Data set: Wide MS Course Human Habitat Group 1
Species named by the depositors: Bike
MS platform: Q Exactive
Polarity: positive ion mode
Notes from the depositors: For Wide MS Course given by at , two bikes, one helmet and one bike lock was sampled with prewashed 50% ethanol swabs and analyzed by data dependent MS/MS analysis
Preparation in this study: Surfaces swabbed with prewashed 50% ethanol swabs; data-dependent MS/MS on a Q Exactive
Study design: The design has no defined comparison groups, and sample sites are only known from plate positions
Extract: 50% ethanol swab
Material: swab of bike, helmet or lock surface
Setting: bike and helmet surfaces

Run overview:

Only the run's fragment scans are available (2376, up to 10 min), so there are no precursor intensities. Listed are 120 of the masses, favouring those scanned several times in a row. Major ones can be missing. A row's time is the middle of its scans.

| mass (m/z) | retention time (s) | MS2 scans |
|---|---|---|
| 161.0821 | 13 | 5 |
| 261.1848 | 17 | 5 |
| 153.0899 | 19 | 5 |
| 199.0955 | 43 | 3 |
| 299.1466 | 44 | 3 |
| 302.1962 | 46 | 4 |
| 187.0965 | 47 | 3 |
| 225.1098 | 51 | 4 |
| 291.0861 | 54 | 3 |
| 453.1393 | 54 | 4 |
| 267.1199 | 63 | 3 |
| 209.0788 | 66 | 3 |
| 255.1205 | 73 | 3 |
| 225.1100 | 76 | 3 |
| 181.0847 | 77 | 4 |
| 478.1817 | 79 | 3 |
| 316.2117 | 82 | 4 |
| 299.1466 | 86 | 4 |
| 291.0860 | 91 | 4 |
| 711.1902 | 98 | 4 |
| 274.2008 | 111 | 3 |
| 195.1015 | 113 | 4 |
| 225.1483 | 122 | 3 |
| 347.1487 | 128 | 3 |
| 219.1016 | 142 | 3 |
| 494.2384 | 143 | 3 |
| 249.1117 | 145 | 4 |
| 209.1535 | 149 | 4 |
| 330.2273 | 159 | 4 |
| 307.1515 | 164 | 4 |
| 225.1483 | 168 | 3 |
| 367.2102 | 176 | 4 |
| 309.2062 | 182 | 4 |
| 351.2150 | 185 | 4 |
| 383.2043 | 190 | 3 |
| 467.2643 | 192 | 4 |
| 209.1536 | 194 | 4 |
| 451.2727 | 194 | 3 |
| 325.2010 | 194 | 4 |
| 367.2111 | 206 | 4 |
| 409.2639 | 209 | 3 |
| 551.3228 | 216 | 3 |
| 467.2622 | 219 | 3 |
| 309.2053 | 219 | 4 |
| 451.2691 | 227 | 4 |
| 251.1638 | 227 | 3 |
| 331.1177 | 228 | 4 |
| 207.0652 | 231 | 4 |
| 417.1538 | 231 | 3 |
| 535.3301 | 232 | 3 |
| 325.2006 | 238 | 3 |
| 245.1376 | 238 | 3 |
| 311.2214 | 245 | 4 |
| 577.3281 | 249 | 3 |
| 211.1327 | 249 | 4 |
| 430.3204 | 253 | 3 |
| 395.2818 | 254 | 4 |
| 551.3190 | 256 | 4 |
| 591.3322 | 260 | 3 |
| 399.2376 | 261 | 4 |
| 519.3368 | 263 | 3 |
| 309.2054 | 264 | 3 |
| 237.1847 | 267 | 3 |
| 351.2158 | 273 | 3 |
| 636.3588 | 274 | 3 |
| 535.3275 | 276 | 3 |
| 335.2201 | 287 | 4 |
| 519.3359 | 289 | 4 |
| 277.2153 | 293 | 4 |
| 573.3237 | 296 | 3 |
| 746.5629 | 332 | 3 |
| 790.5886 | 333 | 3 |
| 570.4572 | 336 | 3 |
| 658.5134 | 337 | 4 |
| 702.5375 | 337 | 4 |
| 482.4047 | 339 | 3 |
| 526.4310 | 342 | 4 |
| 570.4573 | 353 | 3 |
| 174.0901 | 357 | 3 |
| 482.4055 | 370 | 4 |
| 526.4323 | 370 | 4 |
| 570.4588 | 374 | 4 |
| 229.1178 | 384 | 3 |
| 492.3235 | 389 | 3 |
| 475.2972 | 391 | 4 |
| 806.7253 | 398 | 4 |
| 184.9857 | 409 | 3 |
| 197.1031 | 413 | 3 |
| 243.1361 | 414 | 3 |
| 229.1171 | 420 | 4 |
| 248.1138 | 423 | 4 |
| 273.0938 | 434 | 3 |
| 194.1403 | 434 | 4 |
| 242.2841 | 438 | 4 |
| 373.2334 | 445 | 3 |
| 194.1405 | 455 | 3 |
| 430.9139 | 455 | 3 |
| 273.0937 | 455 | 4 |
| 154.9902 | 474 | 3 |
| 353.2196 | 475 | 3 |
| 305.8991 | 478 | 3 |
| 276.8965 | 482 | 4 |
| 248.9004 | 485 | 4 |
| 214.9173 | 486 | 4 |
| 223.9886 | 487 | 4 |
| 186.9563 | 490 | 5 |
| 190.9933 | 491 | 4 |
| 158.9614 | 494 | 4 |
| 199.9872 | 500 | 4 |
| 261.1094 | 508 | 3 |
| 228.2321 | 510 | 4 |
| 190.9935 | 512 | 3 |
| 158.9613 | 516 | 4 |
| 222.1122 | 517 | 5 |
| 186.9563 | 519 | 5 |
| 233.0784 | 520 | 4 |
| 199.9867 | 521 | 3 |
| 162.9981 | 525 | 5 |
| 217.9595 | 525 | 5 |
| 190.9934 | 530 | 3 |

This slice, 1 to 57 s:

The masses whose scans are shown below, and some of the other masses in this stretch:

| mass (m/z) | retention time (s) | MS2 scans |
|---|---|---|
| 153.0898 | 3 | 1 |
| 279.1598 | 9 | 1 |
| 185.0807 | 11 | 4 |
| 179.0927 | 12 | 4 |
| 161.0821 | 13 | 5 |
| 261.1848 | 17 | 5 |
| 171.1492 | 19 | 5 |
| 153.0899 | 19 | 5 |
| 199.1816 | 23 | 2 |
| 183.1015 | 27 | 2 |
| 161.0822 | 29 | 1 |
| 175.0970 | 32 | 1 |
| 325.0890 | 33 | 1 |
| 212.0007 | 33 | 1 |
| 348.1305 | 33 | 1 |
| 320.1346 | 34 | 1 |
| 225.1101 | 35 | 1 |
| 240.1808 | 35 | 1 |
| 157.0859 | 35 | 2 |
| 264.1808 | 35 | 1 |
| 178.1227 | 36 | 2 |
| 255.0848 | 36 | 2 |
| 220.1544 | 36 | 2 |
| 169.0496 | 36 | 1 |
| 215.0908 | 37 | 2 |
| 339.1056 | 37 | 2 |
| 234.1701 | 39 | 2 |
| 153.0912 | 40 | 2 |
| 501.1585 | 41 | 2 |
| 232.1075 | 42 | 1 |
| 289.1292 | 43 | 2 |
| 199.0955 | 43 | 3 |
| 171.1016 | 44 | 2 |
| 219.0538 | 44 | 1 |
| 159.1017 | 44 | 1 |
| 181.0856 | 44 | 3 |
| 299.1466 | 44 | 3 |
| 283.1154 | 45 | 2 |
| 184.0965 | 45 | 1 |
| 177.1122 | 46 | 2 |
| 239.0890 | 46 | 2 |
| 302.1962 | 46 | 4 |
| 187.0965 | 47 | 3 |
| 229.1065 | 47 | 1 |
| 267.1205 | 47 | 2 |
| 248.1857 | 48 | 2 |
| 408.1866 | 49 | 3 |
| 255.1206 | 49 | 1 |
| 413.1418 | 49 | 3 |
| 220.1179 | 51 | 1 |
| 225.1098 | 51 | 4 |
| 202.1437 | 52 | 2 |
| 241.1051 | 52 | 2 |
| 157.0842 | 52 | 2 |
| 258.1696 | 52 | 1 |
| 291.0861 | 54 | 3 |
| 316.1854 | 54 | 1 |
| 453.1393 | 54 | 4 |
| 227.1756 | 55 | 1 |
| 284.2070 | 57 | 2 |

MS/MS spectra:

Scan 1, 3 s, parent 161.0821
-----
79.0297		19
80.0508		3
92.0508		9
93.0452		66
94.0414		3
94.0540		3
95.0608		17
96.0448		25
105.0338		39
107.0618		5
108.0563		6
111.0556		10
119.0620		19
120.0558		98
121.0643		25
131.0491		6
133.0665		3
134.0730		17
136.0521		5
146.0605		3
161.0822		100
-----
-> Ion formula C8H9N4+; adduct and structure open. Estimated probability 0.97.
Peak formulas, by exact mass:
  79.0297: C4H3N2+ (loss of C4H6N2)
  93.0452: C5H5N2+ (loss of C3H4N2)
  95.0608: C5H7N2+ (loss of C3H2N2)
  108.0563: C5H6N3+ (loss of C3H3N)
  120.0558: C6H6N3+ (loss of C2H3N)
  121.0643: C6H7N3+•
  161.0822: C8H9N4+ precursor

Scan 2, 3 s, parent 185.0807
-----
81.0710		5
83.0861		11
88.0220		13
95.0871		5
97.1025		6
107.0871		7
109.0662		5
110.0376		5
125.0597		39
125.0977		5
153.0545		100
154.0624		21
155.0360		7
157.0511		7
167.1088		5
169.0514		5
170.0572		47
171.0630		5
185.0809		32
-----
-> Likely formula C9H12O4 ([M+H]+, ion C9H13O4+). Estimated probability 0.99. Likely class: Phenols.
Peak formulas, by exact mass:
  83.0861: C6H11+
  125.0597: C7H9O2+ (loss of C2H4O2)
  153.0545: C8H9O3+ (loss of CH4O)
  154.0624: C8H10O3+•
  170.0572: C8H10O4+•
  185.0809: C9H13O4+ precursor

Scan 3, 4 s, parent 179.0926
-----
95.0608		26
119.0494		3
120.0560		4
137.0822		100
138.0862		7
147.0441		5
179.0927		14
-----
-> Ion formula C8H11N4O+; adduct and structure open. Estimated probability 1.00.
Peak formulas, by exact mass:
  95.0608: C5H7N2+ (loss of C3H4N2O)
  120.0560: C6H6N3+ (loss of C2H5NO)
  137.0822: C6H9N4+ (loss of C2H2O)
  179.0927: C8H11N4O+ precursor

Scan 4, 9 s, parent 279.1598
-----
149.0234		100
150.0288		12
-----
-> Likely formula C16H22O4 ([M+H]+, ion C16H23O4+). Estimated probability 0.83. Likely class: Benzene and substituted derivatives.
Possible structures for C16H22O4 [M+H]+ (probability):
  Dibutyl phthalate, CCCCOC(=O)c1ccccc1C(=O)OCCCC (37%)
  Octyl hydrogen phthalate, CCCCCCCCOC(=O)c1ccccc1C(=O)O (4%)
  Diisobutyl phthalate, CC(C)COC(=O)c1ccccc1C(=O)OCC(C)C (4%)
  none of these (55%)
Peak formulas, by exact mass:
  149.0234: C8H5O3+

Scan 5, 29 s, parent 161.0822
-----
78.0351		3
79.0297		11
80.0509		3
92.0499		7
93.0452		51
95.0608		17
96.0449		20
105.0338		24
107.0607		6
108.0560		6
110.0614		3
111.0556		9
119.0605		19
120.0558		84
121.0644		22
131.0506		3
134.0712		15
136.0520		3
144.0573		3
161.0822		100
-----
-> Ion formula C8H9N4+; adduct and structure open. Estimated probability 0.97.
Peak formulas, by exact mass:
  79.0297: C4H3N2+ (loss of C4H6N2)
  92.0499: C6H6N+ (loss of C2H3N3)
  93.0452: C5H5N2+ (loss of C3H4N2)
  95.0608: C5H7N2+ (loss of C3H2N2)
  107.0607: C6H7N2+ (loss of C2H2N2)
  108.0560: C5H6N3+ (loss of C3H3N)
  119.0605: C7H7N2+ (loss of CH2N2)
  120.0558: C6H6N3+ (loss of C2H3N)
  121.0644: C6H7N3+•
  134.0712: C7H8N3+ (loss of HCN)
  161.0822: C8H9N4+ precursor

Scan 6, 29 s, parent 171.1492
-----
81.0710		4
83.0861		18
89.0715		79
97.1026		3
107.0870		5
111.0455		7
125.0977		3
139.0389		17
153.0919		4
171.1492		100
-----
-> Likely formula C9H18N2O ([M+H]+, ion C9H19N2O+). Estimated probability 0.90.
Possible structures for C9H18N2O [M+H]+ (probability):
  3-Cyclohexyl-1,1-dimethylurea, CN(C)C(=O)NC1CCCCC1 (25%)
  1-Cyclohexyl-3-ethylurea, CCNC(=O)NC1CCCCC1 (5%)
  none of these (70%)
Peak formulas, by exact mass:
  83.0861: C6H11+ (loss of C3H8N2O)
  89.0715: C3H9N2O+ (loss of C6H10)
  171.1492: C9H19N2O+ precursor

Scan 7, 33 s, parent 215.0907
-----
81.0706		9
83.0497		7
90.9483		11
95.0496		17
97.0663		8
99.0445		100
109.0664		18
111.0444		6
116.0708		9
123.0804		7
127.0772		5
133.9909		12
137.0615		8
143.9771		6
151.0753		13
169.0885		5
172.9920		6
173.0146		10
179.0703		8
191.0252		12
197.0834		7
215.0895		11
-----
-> Ion formula C10H15O5+; adduct and structure open. Another ion of the same compound would help confirm this. Estimated probability 0.95.
Peak formulas, by exact mass:
  81.0706: C6H9+
  83.0497: C5H7O+
  95.0496: C6H7O+
  99.0445: C5H7O2+
  111.0444: C6H7O2+
  151.0753: C9H11O2+ (loss of CH2O2 + H2O)
  179.0703: C10H11O3+ (loss of 2 H2O)
  215.0895: C10H15O5+ precursor

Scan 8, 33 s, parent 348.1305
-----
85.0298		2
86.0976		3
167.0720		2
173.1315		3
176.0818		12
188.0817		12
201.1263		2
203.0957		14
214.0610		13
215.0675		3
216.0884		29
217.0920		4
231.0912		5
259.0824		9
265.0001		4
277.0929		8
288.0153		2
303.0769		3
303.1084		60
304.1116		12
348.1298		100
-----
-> [M+H]+ of C15H17N5O5: Kinetin Riboside, OCC1OC(n2cnc3c(NCc4ccco4)ncnc32)C(O)C1O, or an isomer much like it. Estimated probability 0.92.
Possible structures for C15H17N5O5 [M+H]+ (probability):
  Kinetin Riboside, OCC1OC(n2cnc3c(NCc4ccco4)ncnc32)C(O)C1O (48%)
  CC#Cc1nc(N)c2c(C(N)=O)cn(C3OC(CO)C(O)C3O)c2n1 (6%)
  none of these (46%)
Peak formulas, by exact mass:
  176.0818: C9H10N3O+
  188.0817: C10H10N3O+
  214.0610: C11H8N3O2+
  216.0884: C10H10N5O+
  259.0824: C12H11N4O3+ (loss of C3H7NO2)
  277.0929: C12H13N4O4+ (loss of C3H5NO)
  303.1084: C14H15N4O4+ (loss of CH3NO)
  348.1298: C15H18N5O5+ precursor

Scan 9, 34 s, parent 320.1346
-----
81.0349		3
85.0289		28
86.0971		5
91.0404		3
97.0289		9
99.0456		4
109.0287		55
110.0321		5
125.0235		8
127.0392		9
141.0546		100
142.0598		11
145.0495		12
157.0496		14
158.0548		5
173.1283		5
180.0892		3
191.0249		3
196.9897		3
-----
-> Likely formula C13H18O8 ([M+NH4]+, ion C13H22NO8+). Estimated probability 0.99. Likely class: Organooxygen compounds.
Possible structures for C13H18O8 [M+NH4]+ (probability):
  Methoxybenzenediol + O-Hex, COc1cc(O)ccc1OC1OC(CO)C(O)C(O)C1O (26%)
  COc1cc(O)cc(OC2OC(CO)C(O)C(O)C2O)c1 (13%)
  Tachioside, COc1cc(OC2OC(CO)C(O)C(O)C2O)ccc1O (12%)
  COc1ccc(O)c(OC2OC(CO)C(O)C(O)C2O)c1 (7%)
  COc1c(O)cccc1OC1OC(CO)C(O)C(O)C1O (6%)
  none of these (36%)
Peak formulas, by exact mass:
  85.0289: C4H5O2+
  97.0289: C5H5O2+
  109.0287: C6H5O2+
  125.0235: C6H5O3+
  127.0392: C6H7O3+
  141.0546: C7H9O3+
  145.0495: C6H9O4+
  157.0496: C7H9O4+

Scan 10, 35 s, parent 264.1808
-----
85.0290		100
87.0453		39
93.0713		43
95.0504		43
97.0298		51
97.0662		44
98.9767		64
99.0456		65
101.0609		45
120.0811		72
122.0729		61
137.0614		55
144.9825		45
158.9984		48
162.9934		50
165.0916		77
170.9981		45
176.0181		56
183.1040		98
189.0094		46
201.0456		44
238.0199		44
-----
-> Formula: undetermined. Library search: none.

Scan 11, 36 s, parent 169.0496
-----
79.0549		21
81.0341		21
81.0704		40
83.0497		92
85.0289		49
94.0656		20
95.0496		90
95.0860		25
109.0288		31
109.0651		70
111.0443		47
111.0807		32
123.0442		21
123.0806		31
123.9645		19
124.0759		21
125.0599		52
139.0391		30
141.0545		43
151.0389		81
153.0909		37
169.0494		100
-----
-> Level 4: C8H9O4+.
Peak formulas, by exact mass:
  79.0549: C6H7+ (loss of C2H2O4)
  81.0341: C5H5O+ (loss of C3H4O3)
  81.0704: C6H9+ (loss of C2O4)
  83.0497: C5H7O+ (loss of C3H2O3)
  85.0289: C4H5O2+ (loss of C4H4O2)
  95.0496: C6H7O+ (loss of C2H2O3)
  109.0288: C6H5O2+ (loss of C2H4O2)
  111.0443: C6H7O2+ (loss of C2H2O2)
  123.0442: C7H7O2+ (loss of CH2O2)
  125.0599: C7H9O2+ (loss of CO2)
  139.0391: C7H7O3+ (loss of CH2O)
  141.0545: C7H9O3+ (loss of CO)
  151.0389: C8H7O3+ (loss of H2O)
  169.0494: C8H9O4+ precursor

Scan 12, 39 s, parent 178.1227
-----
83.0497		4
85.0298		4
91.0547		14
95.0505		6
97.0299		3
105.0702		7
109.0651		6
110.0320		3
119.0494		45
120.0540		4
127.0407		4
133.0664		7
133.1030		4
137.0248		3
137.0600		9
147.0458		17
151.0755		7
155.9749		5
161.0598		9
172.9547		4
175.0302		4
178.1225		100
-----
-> Ion formula C11H16NO+; adduct and structure open. Estimated probability 0.94.
Peak formulas, by exact mass:
  83.0497: C5H7O+ (loss of C6H9N)
  91.0547: C7H7+ (loss of C4H9NO)
  105.0702: C8H9+ (loss of C3H7NO)
  109.0651: C7H9O+ (loss of C4H7N)
  119.0494: C8H7O+ (loss of C3H9N)
  178.1225: C11H16NO+ precursor

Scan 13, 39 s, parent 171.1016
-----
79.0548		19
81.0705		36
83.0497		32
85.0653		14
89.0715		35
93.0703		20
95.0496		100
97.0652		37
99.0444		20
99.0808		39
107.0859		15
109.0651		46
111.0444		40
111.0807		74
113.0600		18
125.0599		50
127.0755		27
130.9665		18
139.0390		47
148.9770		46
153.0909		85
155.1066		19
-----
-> Ion formula C9H15O3+; adduct and structure open. Estimated probability 1.00.
Peak formulas, by exact mass:
  79.0548: C6H7+ (loss of C3H8O3)
  81.0705: C6H9+ (loss of C3H6O3)
  83.0497: C5H7O+ (loss of C4H8O2)
  85.0653: C5H9O+ (loss of C4H6O2)
  93.0703: C7H9+ (loss of C2H6O3)
  95.0496: C6H7O+ (loss of C3H8O2)
  97.0652: C6H9O+ (loss of C3H6O2)
  99.0444: C5H7O2+ (loss of C4H8O)
  99.0808: C6H11O+ (loss of C3H4O2)
  107.0859: C8H11+ (loss of CH2O2 + H2O)
  109.0651: C7H9O+ (loss of C2H6O2)
  111.0444: C6H7O2+ (loss of C3H8O)
  111.0807: C7H11O+ (loss of C2H4O2)
  113.0600: C6H9O2+ (loss of C3H6O)
  125.0599: C7H9O2+ (loss of C2H6O)
  127.0755: C7H11O2+ (loss of C2H4O)

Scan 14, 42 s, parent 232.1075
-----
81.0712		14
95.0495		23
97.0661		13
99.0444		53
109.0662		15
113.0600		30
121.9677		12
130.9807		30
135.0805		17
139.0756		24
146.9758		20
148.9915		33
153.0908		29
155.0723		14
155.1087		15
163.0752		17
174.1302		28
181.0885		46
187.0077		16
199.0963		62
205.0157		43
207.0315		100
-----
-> Fragments with one fitting formula: 139.0756 C8H11O2+, 113.0600 C6H9O2+, 99.0444 C5H7O2+, 95.0495 C6H7O+. Formula: undetermined. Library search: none.

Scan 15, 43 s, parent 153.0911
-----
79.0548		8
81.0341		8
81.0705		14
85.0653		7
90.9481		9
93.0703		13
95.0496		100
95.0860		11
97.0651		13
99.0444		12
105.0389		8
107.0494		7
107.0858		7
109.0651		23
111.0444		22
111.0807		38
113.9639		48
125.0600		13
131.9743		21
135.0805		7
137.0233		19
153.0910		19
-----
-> Ion formula C9H13O2+; adduct and structure open. Estimated probability 1.00.
Peak formulas, by exact mass:
  79.0548: C6H7+ (loss of C3H6O2)
  81.0341: C5H5O+ (loss of C4H8O)
  81.0705: C6H9+ (loss of C3H4O2)
  85.0653: C5H9O+ (loss of C4H4O)
  93.0703: C7H9+ (loss of C2H4O2)
  95.0496: C6H7O+ (loss of C3H6O)
  95.0860: C7H11+ (loss of C2H2O2)
  97.0651: C6H9O+ (loss of C3H4O)
  99.0444: C5H7O2+ (loss of C4H6)
  107.0494: C7H7O+ (loss of C2H6O)
  107.0858: C8H11+ (loss of CH2O2)
  109.0651: C7H9O+ (loss of C2H4O)
  111.0444: C6H7O2+ (loss of C3H6)
  111.0807: C7H11O+ (loss of C2H2O)
  125.0600: C7H9O2+ (loss of C2H4)

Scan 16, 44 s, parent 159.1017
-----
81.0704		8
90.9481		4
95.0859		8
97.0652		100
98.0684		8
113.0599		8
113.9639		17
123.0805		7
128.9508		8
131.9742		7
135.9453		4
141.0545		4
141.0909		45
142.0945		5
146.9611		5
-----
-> Likely formula C8H14O3 ([M+H]+, ion C8H15O3+). Estimated probability 0.90.
Peak formulas, by exact mass:
  81.0704: C6H9+ (loss of C2H6O3)
  95.0859: C7H11+ (loss of CH2O2 + H2O)
  97.0652: C6H9O+ (loss of C2H6O2)
  113.0599: C6H9O2+ (loss of C2H6O)
  141.0909: C8H13O2+ (loss of H2O)

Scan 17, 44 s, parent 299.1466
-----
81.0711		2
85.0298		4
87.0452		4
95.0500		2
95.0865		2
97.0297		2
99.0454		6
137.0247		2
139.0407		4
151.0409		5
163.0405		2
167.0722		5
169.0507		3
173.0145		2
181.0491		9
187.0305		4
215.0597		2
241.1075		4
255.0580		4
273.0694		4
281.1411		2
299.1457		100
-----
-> Formula: undetermined. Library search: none.

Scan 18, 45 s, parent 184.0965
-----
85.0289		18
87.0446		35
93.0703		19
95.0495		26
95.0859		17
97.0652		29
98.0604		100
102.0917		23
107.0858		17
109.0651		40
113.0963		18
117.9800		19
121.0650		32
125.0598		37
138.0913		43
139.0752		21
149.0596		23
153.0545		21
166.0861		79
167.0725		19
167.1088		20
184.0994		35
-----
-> Ion formula C9H14NO3+; adduct and structure open. Estimated probability 1.00.
Peak formulas, by exact mass:
  85.0289: C4H5O2+ (loss of C5H9NO)
  87.0446: C4H7O2+ (loss of C5H7NO)
  93.0703: C7H9+ (loss of C2H5NO3)
  95.0495: C6H7O+ (loss of C3H7NO2)
  95.0859: C7H11+ (loss of C2H3NO3)
  97.0652: C6H9O+ (loss of C3H5NO2)
  98.0604: C5H8NO+ (loss of C4H6O2)
  102.0917: C5H12NO+ (loss of C4H2O2)
  107.0858: C8H11+ (loss of CH3NO3)
  109.0651: C7H9O+ (loss of C2H5NO2)
  113.0963: C7H13O+ (loss of C2HNO2)
  121.0650: C8H9O+ (loss of CH5NO2)
  125.0598: C7H9O2+ (loss of C2H5NO)
  138.0913: C8H12NO+ (loss of CH2O2)
  139.0752: C8H11O2+ (loss of CH3NO)
  149.0596: C9H9O2+ (loss of H2O + NH3)
  153.0545: C8H9O3+ (loss of CH5N)
  166.0861: C9H12NO2+ (loss of H2O)

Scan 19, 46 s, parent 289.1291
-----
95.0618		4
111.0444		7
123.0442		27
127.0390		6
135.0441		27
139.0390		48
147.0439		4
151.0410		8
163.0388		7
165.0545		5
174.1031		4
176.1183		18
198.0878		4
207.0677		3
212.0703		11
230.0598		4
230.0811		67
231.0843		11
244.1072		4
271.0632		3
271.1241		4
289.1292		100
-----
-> Likely formula C14H16N4O3 ([M+H]+, ion C14H17N4O3+). Estimated probability 0.77.
Peak formulas, by exact mass:
  111.0444: C6H7O2+
  123.0442: C7H7O2+
  127.0390: C6H7O3+
  135.0441: C8H7O2+
  139.0390: C7H7O3+
  147.0439: C9H7O2+
  163.0388: C9H7O3+
  165.0545: C9H9O3+
  174.1031: C10H12N3+
  176.1183: C10H14N3+
  198.0878: C8H12N3O3+ (loss of C6H5N)
  212.0703: C13H10NO2+ (loss of CH7N3O)
  230.0811: C13H12NO3+ (loss of CH5N3)
  244.1072: C13H14N3O2+ (loss of CH3NO)
  289.1292: C14H17N4O3+ precursor

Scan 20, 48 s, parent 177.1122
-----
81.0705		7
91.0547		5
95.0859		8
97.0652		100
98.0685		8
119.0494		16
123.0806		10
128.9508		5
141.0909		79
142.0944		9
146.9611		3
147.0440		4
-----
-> Likely formula C8H16O4 ([M+H]+, ion C8H17O4+). Estimated probability 0.97.
Possible structures for C8H16O4 [M+H]+ (probability):
  CC(O)C1(O)CCC(O)OC1C (in silico) (18%)
  2,3-Dihydropyrenophorolic acid, CC(O)CCC(O)CCC(=O)O (4%)
  none of these (78%)
Peak formulas, by exact mass:
  81.0705: C6H9+
  91.0547: C7H7+
  95.0859: C7H11+
  97.0652: C6H9O+
  141.0909: C8H13O2+ (loss of 2 H2O)

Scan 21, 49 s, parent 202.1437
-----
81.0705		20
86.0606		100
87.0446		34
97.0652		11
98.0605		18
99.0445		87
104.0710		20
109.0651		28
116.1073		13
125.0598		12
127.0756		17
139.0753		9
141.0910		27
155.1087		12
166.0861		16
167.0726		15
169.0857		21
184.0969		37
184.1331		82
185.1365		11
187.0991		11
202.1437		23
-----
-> Likely formula C10H19NO3 ([M+H]+, ion C10H20NO3+). Estimated probability 0.97.
Peak formulas, by exact mass:
  81.0705: C6H9+
  86.0606: C4H8NO+
  87.0446: C4H7O2+
  97.0652: C6H9O+
  98.0605: C5H8NO+
  99.0445: C5H7O2+
  104.0710: C4H10NO2+ (loss of C6H10O)
  109.0651: C7H9O+
  116.1073: C6H14NO+ (loss of C4H6O2)
  125.0598: C7H9O2+
  127.0756: C7H11O2+ (loss of C3H9NO)
  139.0753: C8H11O2+
  141.0910: C8H13O2+ (loss of C2H7NO)
  184.1331: C10H18NO2+ (loss of H2O)
  202.1437: C10H20NO3+ precursor

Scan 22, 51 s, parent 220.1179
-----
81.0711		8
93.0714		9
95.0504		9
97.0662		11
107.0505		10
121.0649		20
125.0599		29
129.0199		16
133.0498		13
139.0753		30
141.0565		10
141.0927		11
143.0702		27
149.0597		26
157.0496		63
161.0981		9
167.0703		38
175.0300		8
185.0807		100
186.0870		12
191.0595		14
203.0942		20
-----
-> Likely formula C9H14O5 ([M+NH4]+, ion C9H18NO5+). Estimated probability 0.96.
Peak formulas, by exact mass:
  121.0649: C8H9O+
  125.0599: C7H9O2+
  133.0498: C5H9O4+ (loss of C4H9NO)
  139.0753: C8H11O2+
  143.0702: C7H11O3+ (loss of C2H7NO2)
  149.0597: C9H9O2+
  157.0496: C7H9O4+
  167.0703: C9H11O3+ (loss of 2 H2O + NH3)
  185.0807: C9H13O4+ (loss of H2O + NH3)

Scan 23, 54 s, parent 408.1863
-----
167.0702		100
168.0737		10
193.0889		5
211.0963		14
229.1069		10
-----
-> Tentatively COc1cc(CC(O)CO)cc(OC)c1OC1OC(CO)C(O)C(O)C1O or a related isomer (C17H26O10, [M+NH4]+). Estimated probability 0.53.
Peak formulas, by exact mass:
  167.0702: C9H11O3+
  211.0963: C11H15O4+
  229.1069: C11H17O5+

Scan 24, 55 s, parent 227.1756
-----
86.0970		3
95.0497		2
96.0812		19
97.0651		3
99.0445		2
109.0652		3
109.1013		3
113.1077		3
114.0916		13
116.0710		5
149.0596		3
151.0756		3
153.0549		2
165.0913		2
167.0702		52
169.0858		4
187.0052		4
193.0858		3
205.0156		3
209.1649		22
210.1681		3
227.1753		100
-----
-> Ion formula C12H23N2O2+; adduct and structure open. This scan alone may not settle the call. Estimated probability 0.97.
Peak formulas, by exact mass:
  86.0970: C5H12N+
  95.0497: C6H7O+
  96.0812: C6H10N+
  97.0651: C6H9O+
  99.0445: C5H7O2+
  109.0652: C7H9O+
  109.1013: C8H13+
  113.1077: C6H13N2+
  114.0916: C6H12NO+
  116.0710: C5H10NO2+
  209.1649: C12H21N2O+ (loss of H2O)
  227.1753: C12H23N2O2+ precursor

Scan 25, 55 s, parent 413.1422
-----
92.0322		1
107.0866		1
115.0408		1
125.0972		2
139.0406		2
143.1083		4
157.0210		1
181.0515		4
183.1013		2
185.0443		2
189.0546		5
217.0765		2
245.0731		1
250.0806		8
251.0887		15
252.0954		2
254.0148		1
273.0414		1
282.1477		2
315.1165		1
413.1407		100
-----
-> Comes out with scan 23, and the two masses fit one molecule, C17H26O10, as [M+NH4]+ there and [M+Na]+ here. So this ion is probably C17H26NaO10+.
Possible structures for C17H26O10 [M+Na]+ (probability):
  COc1cc(CC(O)CO)cc(OC)c1OC1OC(CO)C(O)C(O)C1O (48%)
  none of these (52%)
Peak formulas, by exact mass:
  183.1013: C10H15O3+
  185.0443: C8H9O5+
  189.0546: C11H9O3+
  250.0806: C11H15NaO5+•
  251.0887: C11H16NaO5+
  413.1407: C17H26NaO10+ precursor

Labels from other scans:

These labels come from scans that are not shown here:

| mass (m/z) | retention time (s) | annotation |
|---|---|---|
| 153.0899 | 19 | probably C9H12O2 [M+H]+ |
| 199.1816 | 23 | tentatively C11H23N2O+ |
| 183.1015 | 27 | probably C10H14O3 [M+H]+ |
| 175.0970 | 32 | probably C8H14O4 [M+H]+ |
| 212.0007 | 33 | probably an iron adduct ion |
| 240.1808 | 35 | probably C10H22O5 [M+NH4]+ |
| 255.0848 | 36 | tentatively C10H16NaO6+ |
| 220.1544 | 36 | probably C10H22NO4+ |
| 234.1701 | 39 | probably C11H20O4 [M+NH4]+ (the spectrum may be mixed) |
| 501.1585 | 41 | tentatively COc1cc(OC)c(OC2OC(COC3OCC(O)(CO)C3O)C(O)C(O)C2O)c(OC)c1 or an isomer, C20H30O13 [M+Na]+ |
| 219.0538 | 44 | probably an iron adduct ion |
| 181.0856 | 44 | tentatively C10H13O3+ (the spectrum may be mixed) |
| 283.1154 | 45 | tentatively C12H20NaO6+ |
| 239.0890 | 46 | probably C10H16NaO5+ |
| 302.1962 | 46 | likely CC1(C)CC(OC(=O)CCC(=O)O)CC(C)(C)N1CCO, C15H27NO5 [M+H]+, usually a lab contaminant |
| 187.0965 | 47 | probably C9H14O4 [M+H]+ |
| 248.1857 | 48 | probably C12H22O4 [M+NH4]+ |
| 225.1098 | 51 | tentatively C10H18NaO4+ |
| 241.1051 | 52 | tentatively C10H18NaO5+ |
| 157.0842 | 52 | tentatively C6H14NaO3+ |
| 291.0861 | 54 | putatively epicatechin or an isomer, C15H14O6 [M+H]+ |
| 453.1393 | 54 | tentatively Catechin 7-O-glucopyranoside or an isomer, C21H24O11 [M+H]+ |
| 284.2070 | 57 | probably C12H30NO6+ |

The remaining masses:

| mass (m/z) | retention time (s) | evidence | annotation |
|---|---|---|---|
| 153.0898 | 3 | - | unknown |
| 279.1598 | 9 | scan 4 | probably C16H22O4 [M+H]+ |
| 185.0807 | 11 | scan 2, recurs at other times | probably C9H12O4 [M+H]+ (perhaps background, or a peak's tail) |
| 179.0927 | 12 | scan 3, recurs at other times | C8H11N4O+ (perhaps background, or a peak's tail) |
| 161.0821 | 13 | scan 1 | C8H9N4+ |
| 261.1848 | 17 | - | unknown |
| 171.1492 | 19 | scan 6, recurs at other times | probably C9H18N2O [M+H]+ (perhaps background, or a peak's tail) |
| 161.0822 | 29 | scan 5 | C8H9N4+ |
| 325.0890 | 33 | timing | probably [M+Na]+ of the molecule that gives 320.1346 (C13H18O8) |
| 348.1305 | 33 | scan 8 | Kinetin Riboside or an isomer, C15H17N5O5 [M+H]+ |
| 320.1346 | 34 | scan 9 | probably C13H18O8 [M+NH4]+ |
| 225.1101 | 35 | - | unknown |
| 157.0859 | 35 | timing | probably [M+H-H2O]+ of the molecule that gives 175.0970 (C8H14O4) |
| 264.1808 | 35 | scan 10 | unknown |
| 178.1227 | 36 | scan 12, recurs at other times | C11H16NO+ (perhaps background, or a peak's tail) |
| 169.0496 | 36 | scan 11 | C8H9O4+ |
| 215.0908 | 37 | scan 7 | probably C10H15O5+ |
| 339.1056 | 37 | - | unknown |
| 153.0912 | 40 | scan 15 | C9H13O2+ |
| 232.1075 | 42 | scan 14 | unknown |
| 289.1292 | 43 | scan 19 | probably C14H16N4O3 [M+H]+ |
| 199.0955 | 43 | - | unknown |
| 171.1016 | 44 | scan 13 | C9H15O3+ |
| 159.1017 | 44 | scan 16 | probably C8H14O3 [M+H]+ |
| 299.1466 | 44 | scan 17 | unknown |
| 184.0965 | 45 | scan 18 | C9H14NO3+ |
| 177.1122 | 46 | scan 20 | probably C8H16O4 [M+H]+ |
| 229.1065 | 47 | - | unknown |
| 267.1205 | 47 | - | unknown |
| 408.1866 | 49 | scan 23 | tentatively COc1cc(CC(O)CO)cc(OC)c1OC1OC(CO)C(O)C(O)C1O or an isomer, C17H26O10 [M+NH4]+ |
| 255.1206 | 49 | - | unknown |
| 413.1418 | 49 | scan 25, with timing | probably [M+Na]+ of the molecule that gives 408.1866 (tentatively COc1cc(CC(O)CO)cc(OC)c1OC1OC(CO)C(O)C(O)C1O or an isomer) |
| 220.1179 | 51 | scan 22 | probably C9H14O5 [M+NH4]+ |
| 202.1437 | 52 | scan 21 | probably C10H19NO3 [M+H]+ |
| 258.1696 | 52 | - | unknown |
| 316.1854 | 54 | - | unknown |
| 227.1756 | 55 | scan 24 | probably C12H23N2O2+ |

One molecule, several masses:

- At 32 s, 2 masses probably come from one molecule, C8H14O4: 175.0970 [M+H]+ and 157.0859 [M+H-H2O]+.
- At 34 s, 2 masses probably come from one molecule, C13H18O8: 320.1346 [M+NH4]+ and 325.0890 [M+Na]+.
- At 49 s, 2 masses probably come from one molecule, tentatively COc1cc(CC(O)CO)cc(OC)c1OC1OC(CO)C(O)C(O)C1O or an isomer (C17H26O10): 408.1866 [M+NH4]+ and 413.1418 [M+Na]+.